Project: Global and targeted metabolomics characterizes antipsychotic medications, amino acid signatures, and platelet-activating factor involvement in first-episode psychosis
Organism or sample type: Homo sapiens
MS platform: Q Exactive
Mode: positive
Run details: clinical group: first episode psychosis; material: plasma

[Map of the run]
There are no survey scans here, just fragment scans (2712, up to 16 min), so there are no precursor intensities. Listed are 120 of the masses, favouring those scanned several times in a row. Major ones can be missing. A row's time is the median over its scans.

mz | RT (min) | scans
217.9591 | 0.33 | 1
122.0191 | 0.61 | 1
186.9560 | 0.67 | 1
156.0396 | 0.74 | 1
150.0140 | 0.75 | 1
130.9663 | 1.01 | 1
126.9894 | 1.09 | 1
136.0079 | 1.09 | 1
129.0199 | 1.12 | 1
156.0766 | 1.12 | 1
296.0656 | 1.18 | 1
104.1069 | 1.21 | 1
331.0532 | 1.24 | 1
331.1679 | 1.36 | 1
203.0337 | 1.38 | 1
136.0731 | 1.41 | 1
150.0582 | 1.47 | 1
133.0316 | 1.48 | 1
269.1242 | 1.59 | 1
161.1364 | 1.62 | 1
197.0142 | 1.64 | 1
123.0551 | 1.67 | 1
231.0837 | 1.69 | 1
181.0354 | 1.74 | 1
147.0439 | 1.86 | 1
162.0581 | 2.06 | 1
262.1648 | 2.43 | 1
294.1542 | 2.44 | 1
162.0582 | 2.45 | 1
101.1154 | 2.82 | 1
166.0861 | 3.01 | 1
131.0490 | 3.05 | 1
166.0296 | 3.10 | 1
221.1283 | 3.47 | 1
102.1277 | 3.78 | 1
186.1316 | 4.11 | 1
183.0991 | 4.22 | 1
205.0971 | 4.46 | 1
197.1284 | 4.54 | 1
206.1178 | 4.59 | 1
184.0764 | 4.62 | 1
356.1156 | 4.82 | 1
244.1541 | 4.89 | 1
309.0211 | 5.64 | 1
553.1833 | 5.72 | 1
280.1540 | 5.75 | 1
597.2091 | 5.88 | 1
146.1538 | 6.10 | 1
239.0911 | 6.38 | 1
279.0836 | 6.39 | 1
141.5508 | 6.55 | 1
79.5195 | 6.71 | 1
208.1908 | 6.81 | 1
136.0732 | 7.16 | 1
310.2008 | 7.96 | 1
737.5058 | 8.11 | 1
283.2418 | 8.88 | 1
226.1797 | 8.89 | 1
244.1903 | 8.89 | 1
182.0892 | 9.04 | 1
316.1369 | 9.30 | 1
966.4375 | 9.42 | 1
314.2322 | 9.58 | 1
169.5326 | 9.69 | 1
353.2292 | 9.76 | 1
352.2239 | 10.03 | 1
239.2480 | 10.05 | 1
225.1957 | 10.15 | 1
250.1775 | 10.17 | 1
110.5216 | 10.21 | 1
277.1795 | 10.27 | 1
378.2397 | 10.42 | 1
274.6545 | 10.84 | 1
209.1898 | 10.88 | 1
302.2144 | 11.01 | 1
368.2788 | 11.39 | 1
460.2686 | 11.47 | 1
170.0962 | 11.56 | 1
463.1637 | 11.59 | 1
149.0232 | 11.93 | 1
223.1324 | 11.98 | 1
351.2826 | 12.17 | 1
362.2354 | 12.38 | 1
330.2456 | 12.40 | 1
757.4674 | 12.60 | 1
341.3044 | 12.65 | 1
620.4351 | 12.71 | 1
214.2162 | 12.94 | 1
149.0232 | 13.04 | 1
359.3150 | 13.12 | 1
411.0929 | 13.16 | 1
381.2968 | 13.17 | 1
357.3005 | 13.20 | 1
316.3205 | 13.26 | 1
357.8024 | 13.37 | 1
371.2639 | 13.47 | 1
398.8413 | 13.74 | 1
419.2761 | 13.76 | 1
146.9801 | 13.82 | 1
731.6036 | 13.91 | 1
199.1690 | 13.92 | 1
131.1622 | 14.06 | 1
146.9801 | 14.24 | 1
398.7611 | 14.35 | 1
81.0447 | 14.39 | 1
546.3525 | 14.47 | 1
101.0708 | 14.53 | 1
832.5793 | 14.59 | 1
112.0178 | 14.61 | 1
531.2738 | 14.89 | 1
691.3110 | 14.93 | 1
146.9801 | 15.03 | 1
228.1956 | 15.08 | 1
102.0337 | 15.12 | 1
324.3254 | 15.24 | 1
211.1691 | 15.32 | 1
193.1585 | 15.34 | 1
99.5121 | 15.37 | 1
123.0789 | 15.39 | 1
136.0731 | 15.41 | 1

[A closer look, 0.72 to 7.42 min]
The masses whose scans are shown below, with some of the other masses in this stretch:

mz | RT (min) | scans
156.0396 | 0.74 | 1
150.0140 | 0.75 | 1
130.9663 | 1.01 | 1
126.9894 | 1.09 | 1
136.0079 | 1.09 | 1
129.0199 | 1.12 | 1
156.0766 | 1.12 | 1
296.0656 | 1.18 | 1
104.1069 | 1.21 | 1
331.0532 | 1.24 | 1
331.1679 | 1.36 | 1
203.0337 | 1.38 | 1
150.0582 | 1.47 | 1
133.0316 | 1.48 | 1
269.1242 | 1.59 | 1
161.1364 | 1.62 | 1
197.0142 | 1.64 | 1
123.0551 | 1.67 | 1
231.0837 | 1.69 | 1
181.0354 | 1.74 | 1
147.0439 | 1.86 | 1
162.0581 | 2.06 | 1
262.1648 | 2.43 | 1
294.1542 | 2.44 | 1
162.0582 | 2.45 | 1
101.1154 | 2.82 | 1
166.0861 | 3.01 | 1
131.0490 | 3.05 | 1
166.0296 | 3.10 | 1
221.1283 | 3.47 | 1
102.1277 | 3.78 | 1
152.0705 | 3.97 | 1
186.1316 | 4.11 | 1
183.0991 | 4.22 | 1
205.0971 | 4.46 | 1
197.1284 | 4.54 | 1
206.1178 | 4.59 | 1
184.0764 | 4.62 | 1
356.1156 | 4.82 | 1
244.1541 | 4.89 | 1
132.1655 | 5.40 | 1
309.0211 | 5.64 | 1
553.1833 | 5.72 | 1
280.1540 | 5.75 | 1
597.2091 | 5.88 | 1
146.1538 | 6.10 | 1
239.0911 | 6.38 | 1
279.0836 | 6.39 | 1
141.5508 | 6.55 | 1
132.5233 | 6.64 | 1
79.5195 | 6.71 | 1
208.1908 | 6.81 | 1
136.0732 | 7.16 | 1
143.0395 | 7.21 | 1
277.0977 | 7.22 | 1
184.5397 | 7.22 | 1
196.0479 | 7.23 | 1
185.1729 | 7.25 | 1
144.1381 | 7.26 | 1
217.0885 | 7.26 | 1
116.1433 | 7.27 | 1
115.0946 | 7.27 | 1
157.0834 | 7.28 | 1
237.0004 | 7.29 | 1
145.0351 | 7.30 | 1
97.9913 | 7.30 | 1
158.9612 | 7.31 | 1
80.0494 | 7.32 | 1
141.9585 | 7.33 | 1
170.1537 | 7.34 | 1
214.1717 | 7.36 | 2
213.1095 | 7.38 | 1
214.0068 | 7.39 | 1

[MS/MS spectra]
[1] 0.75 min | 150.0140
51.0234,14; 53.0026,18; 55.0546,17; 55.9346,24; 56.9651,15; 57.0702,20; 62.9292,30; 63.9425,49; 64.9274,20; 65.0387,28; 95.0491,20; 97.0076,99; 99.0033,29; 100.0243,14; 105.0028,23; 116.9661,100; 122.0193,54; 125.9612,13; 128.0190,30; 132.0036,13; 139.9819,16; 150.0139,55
Precursor loses H2O to 132.0036, CO to 122.0193.

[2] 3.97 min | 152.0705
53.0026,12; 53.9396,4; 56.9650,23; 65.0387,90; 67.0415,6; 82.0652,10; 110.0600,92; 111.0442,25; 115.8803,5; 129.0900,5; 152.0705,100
Precursor loses C2H2O to 110.0600. [M+H]+ of C8H9NO2, probably Acetaminophen, CC(=O)Nc1ccc(O)cc1.
Structure candidates for C8H9NO2 [M+H]+, most likely first: Acetaminophen, CC(=O)Nc1ccc(O)cc1 (0.88); none of these (0.12)

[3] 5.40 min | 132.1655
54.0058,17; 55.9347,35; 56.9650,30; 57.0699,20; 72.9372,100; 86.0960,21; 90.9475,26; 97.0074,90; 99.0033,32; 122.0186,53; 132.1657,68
Not annotated.

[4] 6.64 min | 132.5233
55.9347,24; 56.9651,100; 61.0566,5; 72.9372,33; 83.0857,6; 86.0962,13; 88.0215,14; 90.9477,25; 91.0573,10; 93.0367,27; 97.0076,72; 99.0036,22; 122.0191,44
Unknown.

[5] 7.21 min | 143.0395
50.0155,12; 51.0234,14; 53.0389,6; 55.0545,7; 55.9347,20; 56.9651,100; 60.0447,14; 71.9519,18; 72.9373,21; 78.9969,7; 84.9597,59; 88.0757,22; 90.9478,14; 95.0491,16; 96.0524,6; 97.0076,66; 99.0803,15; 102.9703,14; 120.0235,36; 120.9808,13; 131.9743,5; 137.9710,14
Low-mass fragments fit 95.0491 C6H7O+, 51.0234 C4H3+.

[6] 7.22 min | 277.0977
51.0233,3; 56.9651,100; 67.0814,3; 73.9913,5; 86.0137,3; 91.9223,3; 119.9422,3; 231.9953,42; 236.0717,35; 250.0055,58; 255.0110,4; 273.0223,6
Probably not a sample metabolite as such: calcium adduct ion, CaC14H18N2Na+.

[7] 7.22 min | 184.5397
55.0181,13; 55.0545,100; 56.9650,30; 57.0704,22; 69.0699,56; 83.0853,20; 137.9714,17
No confident match or formula.

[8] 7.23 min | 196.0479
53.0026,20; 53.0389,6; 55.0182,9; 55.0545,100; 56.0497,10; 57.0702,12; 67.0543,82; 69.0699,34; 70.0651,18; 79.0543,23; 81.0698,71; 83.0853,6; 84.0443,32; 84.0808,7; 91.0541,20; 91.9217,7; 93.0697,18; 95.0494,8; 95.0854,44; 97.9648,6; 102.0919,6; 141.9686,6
Low-mass fragments fit 91.0541 C7H7+, 84.0443 C4H6NO+, 56.0497 C3H6N+, 55.0182 C3H3O+, 53.0389 C4H5+.

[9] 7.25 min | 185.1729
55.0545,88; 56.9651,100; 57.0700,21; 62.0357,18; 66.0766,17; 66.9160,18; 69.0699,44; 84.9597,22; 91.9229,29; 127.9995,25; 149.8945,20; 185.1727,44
Best ion formula, uncertain: C11H22NO+. The selected precursor is its M+1 isotope peak.

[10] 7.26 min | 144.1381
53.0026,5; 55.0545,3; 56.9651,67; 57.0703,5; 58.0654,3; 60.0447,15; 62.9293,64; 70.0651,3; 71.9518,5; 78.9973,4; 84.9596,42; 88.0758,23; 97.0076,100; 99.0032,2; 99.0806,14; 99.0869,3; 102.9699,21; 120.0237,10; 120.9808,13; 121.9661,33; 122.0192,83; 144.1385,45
Precursor loses C2H7N to 99.0806, C4H8 to 88.0758. C8H18NO+; most likely C8H17NO as [M+H]+. No structure assigned. Some main peaks are unassigned, so the spectrum may be mixed.

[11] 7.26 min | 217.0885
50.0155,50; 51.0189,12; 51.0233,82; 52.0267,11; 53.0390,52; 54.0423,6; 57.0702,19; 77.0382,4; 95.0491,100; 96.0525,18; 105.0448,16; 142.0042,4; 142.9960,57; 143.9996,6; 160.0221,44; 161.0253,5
Low-mass fragments fit 95.0491 C6H7O+, 57.0702 C4H9+, 53.0390 C4H5+, 51.0233 C4H3+.

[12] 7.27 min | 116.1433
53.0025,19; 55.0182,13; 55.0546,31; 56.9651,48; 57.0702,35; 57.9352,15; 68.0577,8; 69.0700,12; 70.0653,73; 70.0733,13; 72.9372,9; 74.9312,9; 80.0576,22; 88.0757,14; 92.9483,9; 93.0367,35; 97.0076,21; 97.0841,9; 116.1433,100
Precursor loses C3H9N to 57.0702. Best ion formula, uncertain: C7H18N+. A better scan would help confirm this.

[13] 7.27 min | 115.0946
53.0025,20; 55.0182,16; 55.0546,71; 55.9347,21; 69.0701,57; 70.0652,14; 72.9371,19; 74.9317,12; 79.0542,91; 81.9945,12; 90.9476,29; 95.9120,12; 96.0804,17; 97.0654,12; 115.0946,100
Tentatively Caprolactam, OC1=NCCCCC1 (C6H11NO, [M+H]+). The selected precursor is its M+1 isotope peak.

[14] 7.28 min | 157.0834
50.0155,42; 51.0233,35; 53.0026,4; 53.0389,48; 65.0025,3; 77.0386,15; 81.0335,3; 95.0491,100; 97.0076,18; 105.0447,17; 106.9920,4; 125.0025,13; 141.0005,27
Best ion formula, uncertain: C6H14NaO3+. This spectrum alone may not be enough to confirm it.

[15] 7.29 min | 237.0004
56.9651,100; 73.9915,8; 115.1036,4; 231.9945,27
Probably not a sample metabolite as such: calcium adduct ion, CaC8H9N2O2S+.

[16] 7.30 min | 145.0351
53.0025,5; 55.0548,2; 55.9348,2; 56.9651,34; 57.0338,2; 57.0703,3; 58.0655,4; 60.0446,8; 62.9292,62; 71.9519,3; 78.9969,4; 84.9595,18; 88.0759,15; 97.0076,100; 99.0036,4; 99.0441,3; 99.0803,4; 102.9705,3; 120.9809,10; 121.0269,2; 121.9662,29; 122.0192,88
Unknown.

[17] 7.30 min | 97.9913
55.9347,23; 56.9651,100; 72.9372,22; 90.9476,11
Reads as inorganic or metal-containing ion.

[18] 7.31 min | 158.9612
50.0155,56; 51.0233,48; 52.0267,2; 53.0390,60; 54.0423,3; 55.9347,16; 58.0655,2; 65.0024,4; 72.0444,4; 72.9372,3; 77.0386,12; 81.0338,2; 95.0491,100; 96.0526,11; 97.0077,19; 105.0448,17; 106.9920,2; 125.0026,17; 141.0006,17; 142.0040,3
Unassigned.

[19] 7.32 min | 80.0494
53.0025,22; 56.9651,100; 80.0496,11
Best ion formula, uncertain: C5H6N+. A better scan would help confirm this. Some main peaks are unassigned, so the spectrum may be mixed.

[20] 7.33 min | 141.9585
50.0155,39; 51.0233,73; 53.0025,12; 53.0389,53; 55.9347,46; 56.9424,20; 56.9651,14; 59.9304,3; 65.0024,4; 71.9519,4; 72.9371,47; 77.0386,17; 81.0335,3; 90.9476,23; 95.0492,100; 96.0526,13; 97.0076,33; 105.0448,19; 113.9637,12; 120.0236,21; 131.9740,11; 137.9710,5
Probably not a sample metabolite as such: iron adduct ion, FeC3H4NO2+.

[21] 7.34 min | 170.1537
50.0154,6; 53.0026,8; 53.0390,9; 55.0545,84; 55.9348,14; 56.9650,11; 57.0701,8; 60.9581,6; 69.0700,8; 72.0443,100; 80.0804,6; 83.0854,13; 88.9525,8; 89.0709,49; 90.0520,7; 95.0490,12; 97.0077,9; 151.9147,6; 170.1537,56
C10H20NO+; most likely C10H19NO as [M+H]+. No structure assigned.

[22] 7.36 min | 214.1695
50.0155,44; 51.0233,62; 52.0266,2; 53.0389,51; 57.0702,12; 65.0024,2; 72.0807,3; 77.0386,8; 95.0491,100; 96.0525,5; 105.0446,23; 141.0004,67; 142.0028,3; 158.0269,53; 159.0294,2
Unassigned.

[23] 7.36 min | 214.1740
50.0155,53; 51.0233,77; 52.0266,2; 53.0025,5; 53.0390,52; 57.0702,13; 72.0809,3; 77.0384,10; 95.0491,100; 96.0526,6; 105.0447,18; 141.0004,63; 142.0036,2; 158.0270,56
Unknown.

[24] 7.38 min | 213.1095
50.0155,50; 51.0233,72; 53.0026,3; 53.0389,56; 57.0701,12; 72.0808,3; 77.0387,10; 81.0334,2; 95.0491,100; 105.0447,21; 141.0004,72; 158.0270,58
Low-mass fragments fit 105.0447 C6H5N2+, 57.0701 C4H9+.

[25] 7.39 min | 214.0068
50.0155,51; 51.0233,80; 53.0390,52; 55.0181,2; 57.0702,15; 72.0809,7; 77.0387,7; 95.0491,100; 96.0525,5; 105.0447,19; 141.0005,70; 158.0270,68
No annotation.

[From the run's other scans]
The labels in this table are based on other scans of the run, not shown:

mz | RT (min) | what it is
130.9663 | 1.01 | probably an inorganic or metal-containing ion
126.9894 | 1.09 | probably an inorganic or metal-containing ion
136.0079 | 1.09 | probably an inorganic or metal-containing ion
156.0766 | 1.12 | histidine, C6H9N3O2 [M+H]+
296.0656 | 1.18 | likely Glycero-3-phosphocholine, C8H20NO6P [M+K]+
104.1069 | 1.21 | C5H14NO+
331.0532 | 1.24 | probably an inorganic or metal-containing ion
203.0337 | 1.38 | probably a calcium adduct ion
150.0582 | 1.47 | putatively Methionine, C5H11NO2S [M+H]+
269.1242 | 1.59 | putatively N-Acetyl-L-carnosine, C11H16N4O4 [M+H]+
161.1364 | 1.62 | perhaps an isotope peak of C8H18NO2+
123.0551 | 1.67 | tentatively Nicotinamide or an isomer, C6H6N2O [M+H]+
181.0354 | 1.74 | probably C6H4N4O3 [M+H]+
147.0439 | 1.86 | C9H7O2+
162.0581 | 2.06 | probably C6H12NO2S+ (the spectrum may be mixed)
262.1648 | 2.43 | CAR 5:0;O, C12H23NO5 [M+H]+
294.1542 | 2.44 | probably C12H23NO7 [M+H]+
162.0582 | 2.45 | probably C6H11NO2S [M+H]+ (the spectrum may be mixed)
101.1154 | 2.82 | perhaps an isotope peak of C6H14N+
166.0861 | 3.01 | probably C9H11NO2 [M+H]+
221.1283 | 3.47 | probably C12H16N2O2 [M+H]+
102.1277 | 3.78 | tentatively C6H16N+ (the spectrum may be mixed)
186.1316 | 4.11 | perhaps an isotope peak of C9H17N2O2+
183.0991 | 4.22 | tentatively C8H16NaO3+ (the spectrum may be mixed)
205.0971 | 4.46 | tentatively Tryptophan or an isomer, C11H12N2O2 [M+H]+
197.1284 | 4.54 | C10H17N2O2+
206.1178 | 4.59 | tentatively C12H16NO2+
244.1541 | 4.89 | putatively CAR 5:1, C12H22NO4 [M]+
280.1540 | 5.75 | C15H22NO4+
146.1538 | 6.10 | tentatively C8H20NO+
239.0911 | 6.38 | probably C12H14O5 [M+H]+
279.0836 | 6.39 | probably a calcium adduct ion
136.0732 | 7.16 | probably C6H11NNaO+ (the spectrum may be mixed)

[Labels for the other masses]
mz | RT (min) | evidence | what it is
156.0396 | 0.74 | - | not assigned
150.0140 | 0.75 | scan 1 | not assigned
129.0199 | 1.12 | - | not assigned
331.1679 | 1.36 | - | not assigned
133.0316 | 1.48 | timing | probably [M+H-NH3]+ of the molecule that gives 150.0582 (putatively Methionine)
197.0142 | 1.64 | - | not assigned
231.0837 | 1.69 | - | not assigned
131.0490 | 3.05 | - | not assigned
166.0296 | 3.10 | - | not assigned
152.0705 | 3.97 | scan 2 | likely Acetaminophen, C8H9NO2 [M+H]+
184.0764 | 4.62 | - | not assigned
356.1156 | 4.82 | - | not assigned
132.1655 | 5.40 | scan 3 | not assigned
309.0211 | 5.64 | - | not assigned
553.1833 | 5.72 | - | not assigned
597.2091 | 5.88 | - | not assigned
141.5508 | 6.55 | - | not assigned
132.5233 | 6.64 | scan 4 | not assigned
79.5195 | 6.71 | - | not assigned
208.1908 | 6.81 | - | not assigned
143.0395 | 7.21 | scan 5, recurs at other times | not assigned (perhaps background, or a peak's tail)
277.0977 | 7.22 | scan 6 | probably a calcium adduct ion
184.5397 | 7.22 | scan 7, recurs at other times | not assigned (perhaps background, or a peak's tail)
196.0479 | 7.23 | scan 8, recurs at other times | not assigned (perhaps background, or a peak's tail)
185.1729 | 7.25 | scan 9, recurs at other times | perhaps an isotope peak of C11H22NO+ (perhaps background, or a peak's tail)
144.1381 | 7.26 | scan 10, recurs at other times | probably C8H17NO [M+H]+ (the spectrum may be mixed) (perhaps background, or a peak's tail)
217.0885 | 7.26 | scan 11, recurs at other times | not assigned (perhaps background, or a peak's tail)
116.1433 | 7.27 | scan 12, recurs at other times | tentatively C7H18N+ (perhaps background, or a peak's tail)
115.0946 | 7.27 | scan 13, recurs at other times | perhaps an isotope peak of C6H12NO+ (perhaps background, or a peak's tail)
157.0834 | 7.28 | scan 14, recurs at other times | tentatively C6H14NaO3+ (perhaps background, or a peak's tail)
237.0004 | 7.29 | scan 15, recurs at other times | probably a calcium adduct ion (perhaps background, or a peak's tail)
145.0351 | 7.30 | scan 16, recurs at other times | not assigned (perhaps background, or a peak's tail)
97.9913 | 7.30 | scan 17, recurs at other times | probably an inorganic or metal-containing ion (perhaps background, or a peak's tail)
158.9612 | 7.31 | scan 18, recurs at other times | not assigned (perhaps background, or a peak's tail)
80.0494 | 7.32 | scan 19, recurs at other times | tentatively C5H6N+ (the spectrum may be mixed) (perhaps background, or a peak's tail)
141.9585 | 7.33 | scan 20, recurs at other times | probably an iron adduct ion (perhaps background, or a peak's tail)
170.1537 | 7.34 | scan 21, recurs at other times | probably C10H19NO [M+H]+ (perhaps background, or a peak's tail)
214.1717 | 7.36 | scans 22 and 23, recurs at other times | not assigned (perhaps background, or a peak's tail)
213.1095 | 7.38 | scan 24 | not assigned
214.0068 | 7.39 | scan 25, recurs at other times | not assigned (perhaps background, or a peak's tail)

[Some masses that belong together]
- At 1.47 min, 2 masses probably come from one molecule, putatively Methionine (C5H11NO2S): 150.0582 [M+H]+ and 133.0316 [M+H-NH3]+.